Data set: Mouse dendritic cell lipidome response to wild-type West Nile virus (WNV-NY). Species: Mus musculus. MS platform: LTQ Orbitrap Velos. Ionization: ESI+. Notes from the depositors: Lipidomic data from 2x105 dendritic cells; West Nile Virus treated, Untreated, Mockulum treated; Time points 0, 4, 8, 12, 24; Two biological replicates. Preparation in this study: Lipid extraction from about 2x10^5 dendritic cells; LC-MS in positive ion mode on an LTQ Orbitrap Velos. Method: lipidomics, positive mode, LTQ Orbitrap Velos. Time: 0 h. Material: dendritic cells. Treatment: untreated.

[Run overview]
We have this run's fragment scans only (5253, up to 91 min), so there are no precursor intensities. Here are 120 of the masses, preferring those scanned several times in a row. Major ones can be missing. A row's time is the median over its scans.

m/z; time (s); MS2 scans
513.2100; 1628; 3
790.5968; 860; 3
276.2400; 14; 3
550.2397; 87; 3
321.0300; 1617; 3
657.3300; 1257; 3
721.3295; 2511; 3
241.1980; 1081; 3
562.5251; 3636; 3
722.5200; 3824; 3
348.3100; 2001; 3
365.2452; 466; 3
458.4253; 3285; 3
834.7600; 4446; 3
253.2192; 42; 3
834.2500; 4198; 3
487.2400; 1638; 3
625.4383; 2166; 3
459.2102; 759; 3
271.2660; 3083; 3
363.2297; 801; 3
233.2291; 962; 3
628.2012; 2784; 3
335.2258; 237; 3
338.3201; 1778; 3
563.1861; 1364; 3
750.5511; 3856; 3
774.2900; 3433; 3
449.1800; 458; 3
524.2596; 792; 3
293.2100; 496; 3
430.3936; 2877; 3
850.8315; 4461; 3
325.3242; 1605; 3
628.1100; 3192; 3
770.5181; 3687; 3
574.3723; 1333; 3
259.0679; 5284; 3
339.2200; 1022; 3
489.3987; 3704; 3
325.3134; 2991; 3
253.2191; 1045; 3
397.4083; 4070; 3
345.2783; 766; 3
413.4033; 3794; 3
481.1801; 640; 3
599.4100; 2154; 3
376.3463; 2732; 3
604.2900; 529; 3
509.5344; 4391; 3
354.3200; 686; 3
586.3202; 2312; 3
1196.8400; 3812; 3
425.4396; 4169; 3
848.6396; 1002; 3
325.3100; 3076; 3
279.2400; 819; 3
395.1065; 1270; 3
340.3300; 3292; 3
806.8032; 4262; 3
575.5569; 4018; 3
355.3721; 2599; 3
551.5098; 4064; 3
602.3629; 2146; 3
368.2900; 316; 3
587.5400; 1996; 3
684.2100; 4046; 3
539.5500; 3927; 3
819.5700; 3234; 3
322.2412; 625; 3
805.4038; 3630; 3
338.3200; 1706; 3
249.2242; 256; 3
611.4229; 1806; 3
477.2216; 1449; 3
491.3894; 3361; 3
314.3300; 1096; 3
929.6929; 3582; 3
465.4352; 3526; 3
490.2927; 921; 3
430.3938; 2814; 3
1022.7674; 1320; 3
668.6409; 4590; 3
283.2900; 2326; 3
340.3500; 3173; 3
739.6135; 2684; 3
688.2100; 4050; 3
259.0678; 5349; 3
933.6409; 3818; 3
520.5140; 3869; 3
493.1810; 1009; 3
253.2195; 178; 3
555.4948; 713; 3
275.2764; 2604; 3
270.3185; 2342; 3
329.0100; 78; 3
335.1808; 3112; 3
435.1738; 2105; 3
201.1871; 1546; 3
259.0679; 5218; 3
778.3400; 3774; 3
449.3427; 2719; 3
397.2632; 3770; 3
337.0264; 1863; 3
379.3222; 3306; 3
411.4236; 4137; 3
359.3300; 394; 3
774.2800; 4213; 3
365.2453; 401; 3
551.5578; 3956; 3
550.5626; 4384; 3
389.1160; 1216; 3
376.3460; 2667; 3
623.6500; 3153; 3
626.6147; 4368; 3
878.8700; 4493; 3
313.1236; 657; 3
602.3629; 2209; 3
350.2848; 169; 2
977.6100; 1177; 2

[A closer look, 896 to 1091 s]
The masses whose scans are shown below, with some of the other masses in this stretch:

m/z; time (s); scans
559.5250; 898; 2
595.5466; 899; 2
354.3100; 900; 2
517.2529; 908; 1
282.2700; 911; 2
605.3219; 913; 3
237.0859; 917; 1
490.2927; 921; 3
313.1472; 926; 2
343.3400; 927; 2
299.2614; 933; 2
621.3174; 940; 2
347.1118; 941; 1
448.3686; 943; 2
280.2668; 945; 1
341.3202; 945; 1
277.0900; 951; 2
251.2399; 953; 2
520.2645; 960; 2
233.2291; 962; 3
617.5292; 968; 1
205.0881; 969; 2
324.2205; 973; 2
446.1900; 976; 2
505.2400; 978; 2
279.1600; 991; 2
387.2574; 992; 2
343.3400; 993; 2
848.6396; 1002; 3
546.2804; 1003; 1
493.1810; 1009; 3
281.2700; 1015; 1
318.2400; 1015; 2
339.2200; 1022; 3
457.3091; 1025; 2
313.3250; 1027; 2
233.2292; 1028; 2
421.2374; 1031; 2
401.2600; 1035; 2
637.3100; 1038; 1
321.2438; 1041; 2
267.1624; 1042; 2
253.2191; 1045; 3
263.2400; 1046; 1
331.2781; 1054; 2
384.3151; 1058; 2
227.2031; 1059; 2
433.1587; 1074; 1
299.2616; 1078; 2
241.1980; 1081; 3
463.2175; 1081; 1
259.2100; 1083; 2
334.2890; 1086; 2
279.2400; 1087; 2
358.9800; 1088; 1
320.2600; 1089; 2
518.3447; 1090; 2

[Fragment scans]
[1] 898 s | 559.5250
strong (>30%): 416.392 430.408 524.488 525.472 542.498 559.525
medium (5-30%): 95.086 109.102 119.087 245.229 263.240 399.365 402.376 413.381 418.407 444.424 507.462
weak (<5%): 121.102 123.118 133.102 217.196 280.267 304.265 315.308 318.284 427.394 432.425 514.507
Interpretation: Ion formula probably C36H67N2O2+. Confidence 0.81.
Annotated peaks: 559.525 C36H67N2O2+ precursor; 542.498 C36H64NO2+ loss of NH3; 524.488 C36H62NO+ loss of H2O + NH3; 444.424 C30H54NO+; 432.425 C29H54NO+; 430.408 C29H52NO+; 418.407 C28H52NO+; 416.392 C28H50NO+; 413.381 C29H49O+; 402.376 C27H48NO+; 399.365 C28H47O+; 318.284 C21H36NO+; 280.267 C18H34NO+; 263.240 C18H31O+; 245.229 C18H29+; 217.196 C16H25+; 133.102 C10H13+; 123.118 C9H15+; 121.102 C9H13+; 119.087 C9H11+; 109.102 C8H13+; 95.086 C7H11+

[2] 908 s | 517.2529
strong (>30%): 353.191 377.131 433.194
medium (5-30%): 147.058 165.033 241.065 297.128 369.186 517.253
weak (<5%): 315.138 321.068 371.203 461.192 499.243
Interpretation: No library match. Formula candidates: C25H43O7P2+ 0.65. The first would be C25H42O7P2 as [M+H]+. Under C25H43O7P2+: fragment formulas: 433.194 C20H35O6P2+, 377.131 C16H27O6P2+, 353.191 C19H30O4P+, 297.128 C15H22O4P+, 241.065 C11H14O4P+, 165.033 C5H10O4P+.

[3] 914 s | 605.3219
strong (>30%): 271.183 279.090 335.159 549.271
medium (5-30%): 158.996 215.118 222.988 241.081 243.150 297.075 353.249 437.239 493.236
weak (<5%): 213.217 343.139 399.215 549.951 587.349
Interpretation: [M+H]+ of C33H50O6P2, probably Bis (2,4-di-tert-butylphenyl) pentaerythritol diphosphite, CC(C)(C)c1ccc(OP2OCC3(CO2)COP(Oc2ccc(C(C)(C)C)cc2C(C)(C)C)OC3)c(C(C)(C)C)c1. Confidence 0.73. Likely class: Benzene and substituted derivatives. This scan alone may not settle the call.
Candidates for C33H50O6P2 [M+H]+, with the chance of each: Bis (2,4-di-tert-butylphenyl) pentaerythritol diphosphite, CC(C)(C)c1ccc(OP2OCC3(CO2)COP(Oc2ccc(C(C)(C)C)cc2C(C)(C)C)OC3)c(C(C)(C)C)c1, p=0.73; something else, p=0.27
Annotated peaks: 493.236 C26H39O5P2+

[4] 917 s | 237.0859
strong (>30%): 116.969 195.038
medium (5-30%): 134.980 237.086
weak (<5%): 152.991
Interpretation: Probably not a sample metabolite as such: calcium adduct ion, CaC8H21O3S+. Confidence 0.93.

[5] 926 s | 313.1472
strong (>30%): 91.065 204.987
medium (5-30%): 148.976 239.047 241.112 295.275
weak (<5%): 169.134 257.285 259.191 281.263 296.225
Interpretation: Ion formula probably C19H21O4+. This scan alone may not settle the call. Some main peaks are unassigned, so the spectrum may be mixed.

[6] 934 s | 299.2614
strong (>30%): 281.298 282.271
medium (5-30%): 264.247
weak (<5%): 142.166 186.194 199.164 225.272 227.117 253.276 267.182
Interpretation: Ion formula probably C18H35O3+. This scan alone may not settle the call. Some main peaks are unassigned, so the spectrum may be mixed.

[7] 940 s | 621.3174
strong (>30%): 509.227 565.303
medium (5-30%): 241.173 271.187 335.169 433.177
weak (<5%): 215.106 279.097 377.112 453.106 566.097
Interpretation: Composition C33H51O7P2+; not identified further. This scan alone may not settle the call.

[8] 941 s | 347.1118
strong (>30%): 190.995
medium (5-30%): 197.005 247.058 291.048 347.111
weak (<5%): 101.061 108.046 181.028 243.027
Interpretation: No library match. Formula candidates: C13H19N2O9+ 0.69. The first would be C13H18N2O9 as [M+H]+. Under C13H19N2O9+: assigned product ions: 291.048 C9H11N2O9+, 247.058 C8H11N2O7+, 243.027 C8H7N2O7+, 197.005 C3H5N2O8+, 190.995 C4H3N2O7+, 101.061 C5H9O2+. Losses from the precursor: C4H8 to 291.048.

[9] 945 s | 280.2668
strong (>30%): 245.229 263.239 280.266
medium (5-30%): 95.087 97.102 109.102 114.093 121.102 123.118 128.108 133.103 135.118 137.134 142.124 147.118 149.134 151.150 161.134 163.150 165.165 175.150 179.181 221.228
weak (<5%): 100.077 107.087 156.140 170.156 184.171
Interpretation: Tentatively the lipid FA 18:2 amide (C18H33NO, [M+H]+). Confidence 0.63.
Annotated peaks: 280.266 C18H34NO+ precursor; 263.239 C18H31O+ loss of NH3; 245.229 C18H29+ loss of H2O + NH3; 221.228 C16H29+ loss of C2H5NO; 184.171 C11H22NO+ loss of C7H12; 179.181 C13H23+; 170.156 C10H20NO+; 165.165 C12H21+; 163.150 C12H19+; 156.140 C9H18NO+; 151.150 C11H19+; 149.134 C11H17+; 147.118 C11H15+; 142.124 C8H16NO+; 137.134 C10H17+; 135.118 C10H15+; 133.103 C10H13+; 128.108 C7H14NO+; 123.118 C9H15+; 121.102 C9H13+; 114.093 C6H12NO+; 109.102 C8H13+; 107.087 C8H11+; 100.077 C5H10NO+; 97.102 C7H13+; 95.087 C7H11+

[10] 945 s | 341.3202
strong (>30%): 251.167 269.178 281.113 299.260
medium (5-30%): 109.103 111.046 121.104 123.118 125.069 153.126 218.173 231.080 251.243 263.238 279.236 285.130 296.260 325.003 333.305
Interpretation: Ion formula probably C20H41N2O2+. This scan alone may not settle the call.

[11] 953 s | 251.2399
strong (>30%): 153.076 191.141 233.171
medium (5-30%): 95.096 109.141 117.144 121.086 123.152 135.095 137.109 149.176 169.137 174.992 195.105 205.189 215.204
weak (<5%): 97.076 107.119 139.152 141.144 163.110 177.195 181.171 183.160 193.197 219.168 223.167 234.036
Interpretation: Composition C17H31O+; not identified further. This scan alone may not settle the call. Some main peaks are unassigned, so the spectrum may be mixed.

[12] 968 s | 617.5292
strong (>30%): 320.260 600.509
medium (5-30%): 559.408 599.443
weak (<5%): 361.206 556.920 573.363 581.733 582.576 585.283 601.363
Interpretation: Ion formula probably C38H69N2O4+. Confidence 0.70.
Annotated peaks: 600.509 C38H66NO4+ loss of NH3; 320.260 C20H34NO2+

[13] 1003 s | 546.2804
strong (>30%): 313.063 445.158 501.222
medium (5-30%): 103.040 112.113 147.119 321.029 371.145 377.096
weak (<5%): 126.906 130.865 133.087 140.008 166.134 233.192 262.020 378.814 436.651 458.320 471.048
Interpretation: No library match. Formula candidates: C30H41KN3O4+ 0.56. The first would be C30H41N3O4 as [M+K]+. Under C30H41KN3O4+: fragments: 501.222 C28H34KN2O4+, 445.158 C24H26KN2O4+, 377.096 C19H18KN2O4+, 371.145 C23H24KO2+, 321.029 C15H10KN2O4+, 313.063 C14H14KN2O4+, 233.192 C16H25O+, 147.119 C11H15+, 112.113 C7H14N+, 103.040 C4H7O3+. Losses from the precursor: C2H7N to 501.222.

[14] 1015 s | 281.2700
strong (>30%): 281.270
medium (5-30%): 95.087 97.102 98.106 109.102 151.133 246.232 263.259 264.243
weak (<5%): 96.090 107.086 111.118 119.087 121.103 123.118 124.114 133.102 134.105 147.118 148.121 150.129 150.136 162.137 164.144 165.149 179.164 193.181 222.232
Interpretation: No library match. No formula scored well. Losses from the precursor: NH3 to 264.243, H2O to 263.259, H2O + NH3 to 246.232. By mass alone: 150.129 C10H16N+, 124.114 C8H14N+.

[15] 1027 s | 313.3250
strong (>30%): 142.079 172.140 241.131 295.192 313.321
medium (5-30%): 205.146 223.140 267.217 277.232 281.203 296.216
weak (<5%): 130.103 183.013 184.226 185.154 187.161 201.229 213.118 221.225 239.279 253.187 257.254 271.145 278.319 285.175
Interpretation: Composition C19H41N2O+; not identified further. This scan alone may not settle the call. Some main peaks are unassigned, so the spectrum may be mixed.

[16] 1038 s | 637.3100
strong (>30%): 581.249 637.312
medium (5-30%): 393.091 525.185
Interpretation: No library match. Formula candidates: C29H49O15+ 0.32. Losses from the precursor: C4H8 to 581.249.

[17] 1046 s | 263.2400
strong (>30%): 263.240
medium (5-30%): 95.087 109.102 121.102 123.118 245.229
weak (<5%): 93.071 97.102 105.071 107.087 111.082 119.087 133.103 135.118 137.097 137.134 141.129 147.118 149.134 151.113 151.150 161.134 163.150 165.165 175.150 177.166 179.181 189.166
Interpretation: Composition C18H31O+; not identified further. Confidence 1.00. Likely class: Fatty Acyls.
Annotated peaks: 263.240 C18H31O+ precursor; 245.229 C18H29+ loss of H2O; 189.166 C14H21+ loss of C4H10O; 179.181 C13H23+ loss of C5H8O; 177.166 C13H21+ loss of C5H10O; 175.150 C13H19+ loss of C5H12O; 165.165 C12H21+ loss of C6H10O; 163.150 C12H19+; 161.134 C12H17+; 151.150 C11H19+; 151.113 C10H15O+; 149.134 C11H17+; 147.118 C11H15+; 141.129 C9H17O+; 137.134 C10H17+; 137.097 C9H13O+; 135.118 C10H15+; 133.103 C10H13+; 123.118 C9H15+; 121.102 C9H13+; 119.087 C9H11+; 111.082 C7H11O+; 109.102 C8H13+; 107.087 C8H11+; 105.071 C8H9+; 97.102 C7H13+; 95.087 C7H11+; 93.071 C7H9+

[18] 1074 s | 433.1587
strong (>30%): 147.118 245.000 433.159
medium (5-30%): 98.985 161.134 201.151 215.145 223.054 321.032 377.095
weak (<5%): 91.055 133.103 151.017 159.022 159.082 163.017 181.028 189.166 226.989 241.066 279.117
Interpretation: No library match. No formula scored well. Losses from the precursor: C4H8 to 377.095. By mass alone: 161.134 C12H17+, 147.118 C11H15+.

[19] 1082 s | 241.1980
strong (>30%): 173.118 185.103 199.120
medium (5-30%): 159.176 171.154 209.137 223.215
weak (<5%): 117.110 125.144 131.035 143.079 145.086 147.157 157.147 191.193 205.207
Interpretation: Composition C18H25+; not identified further. This scan alone may not settle the call. Some main peaks are unassigned, so the spectrum may be mixed.

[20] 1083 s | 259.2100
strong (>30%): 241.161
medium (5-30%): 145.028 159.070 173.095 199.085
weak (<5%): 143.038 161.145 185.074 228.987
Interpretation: Ion formula probably C18H27O+. This scan alone may not settle the call. Some main peaks are unassigned, so the spectrum may be mixed.

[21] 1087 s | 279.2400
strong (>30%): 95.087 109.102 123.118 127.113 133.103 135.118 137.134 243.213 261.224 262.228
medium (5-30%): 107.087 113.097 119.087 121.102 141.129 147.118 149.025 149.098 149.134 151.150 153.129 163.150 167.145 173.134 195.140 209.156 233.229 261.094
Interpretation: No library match. No formula scored well.

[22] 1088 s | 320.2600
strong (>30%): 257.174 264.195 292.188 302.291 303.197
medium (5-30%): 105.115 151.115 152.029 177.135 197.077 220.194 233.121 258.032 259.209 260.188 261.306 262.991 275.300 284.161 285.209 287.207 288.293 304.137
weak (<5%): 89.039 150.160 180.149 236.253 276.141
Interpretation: Ion formula probably C18H35NNaO2+. Another ion of the same compound would help confirm this.

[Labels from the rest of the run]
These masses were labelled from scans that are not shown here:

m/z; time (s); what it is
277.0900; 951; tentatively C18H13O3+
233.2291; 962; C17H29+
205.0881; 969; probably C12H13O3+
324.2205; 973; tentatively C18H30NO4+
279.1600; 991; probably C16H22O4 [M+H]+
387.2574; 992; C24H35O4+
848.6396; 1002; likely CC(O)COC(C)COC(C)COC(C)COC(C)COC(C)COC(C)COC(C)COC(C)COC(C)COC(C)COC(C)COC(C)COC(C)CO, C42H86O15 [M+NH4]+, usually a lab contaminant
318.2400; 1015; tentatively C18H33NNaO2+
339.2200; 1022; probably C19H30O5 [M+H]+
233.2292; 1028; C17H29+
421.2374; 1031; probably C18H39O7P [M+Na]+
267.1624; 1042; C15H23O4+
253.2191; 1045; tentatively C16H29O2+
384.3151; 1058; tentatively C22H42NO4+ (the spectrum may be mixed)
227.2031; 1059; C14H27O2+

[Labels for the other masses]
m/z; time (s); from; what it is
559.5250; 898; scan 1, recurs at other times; tentatively C36H67N2O2+ (perhaps background, or a peak's tail)
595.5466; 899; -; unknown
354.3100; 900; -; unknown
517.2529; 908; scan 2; unknown
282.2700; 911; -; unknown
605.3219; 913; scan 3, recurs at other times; likely Bis (2,4-di-tert-butylphenyl) pentaerythritol diphosphite, C33H50O6P2 [M+H]+, usually a lab contaminant (perhaps background, or a peak's tail)
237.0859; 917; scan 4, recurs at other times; probably a calcium adduct ion (perhaps background, or a peak's tail)
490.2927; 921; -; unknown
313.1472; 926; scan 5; tentatively C19H21O4+ (the spectrum may be mixed)
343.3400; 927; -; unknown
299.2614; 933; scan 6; tentatively C18H35O3+ (the spectrum may be mixed)
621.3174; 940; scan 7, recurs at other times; probably C33H51O7P2+ (perhaps background, or a peak's tail)
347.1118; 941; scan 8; unknown
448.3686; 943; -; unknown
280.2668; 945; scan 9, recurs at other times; tentatively FA 18:2 amide, C18H33NO [M+H]+ (perhaps background, or a peak's tail)
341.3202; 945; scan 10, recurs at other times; tentatively C20H41N2O2+ (perhaps background, or a peak's tail)
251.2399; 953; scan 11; probably C17H31O+ (the spectrum may be mixed)
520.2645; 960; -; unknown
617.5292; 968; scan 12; tentatively C38H69N2O4+
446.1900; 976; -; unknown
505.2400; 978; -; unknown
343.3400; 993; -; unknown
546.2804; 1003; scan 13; unknown
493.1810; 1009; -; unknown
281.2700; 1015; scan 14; unknown
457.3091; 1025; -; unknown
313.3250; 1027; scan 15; probably C19H41N2O+ (the spectrum may be mixed)
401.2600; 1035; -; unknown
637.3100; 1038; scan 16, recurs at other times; unknown (perhaps background, or a peak's tail)
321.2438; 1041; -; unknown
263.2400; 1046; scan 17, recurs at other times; C18H31O+ (perhaps background, or a peak's tail)
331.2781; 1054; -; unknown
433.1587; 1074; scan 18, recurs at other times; unknown (perhaps background, or a peak's tail)
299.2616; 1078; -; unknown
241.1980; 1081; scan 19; probably C18H25+ (the spectrum may be mixed)
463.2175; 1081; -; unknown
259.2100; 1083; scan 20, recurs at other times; tentatively C18H27O+ (the spectrum may be mixed) (perhaps background, or a peak's tail)
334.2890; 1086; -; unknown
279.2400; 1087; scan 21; unknown
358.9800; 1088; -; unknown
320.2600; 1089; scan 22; tentatively C18H35NNaO2+
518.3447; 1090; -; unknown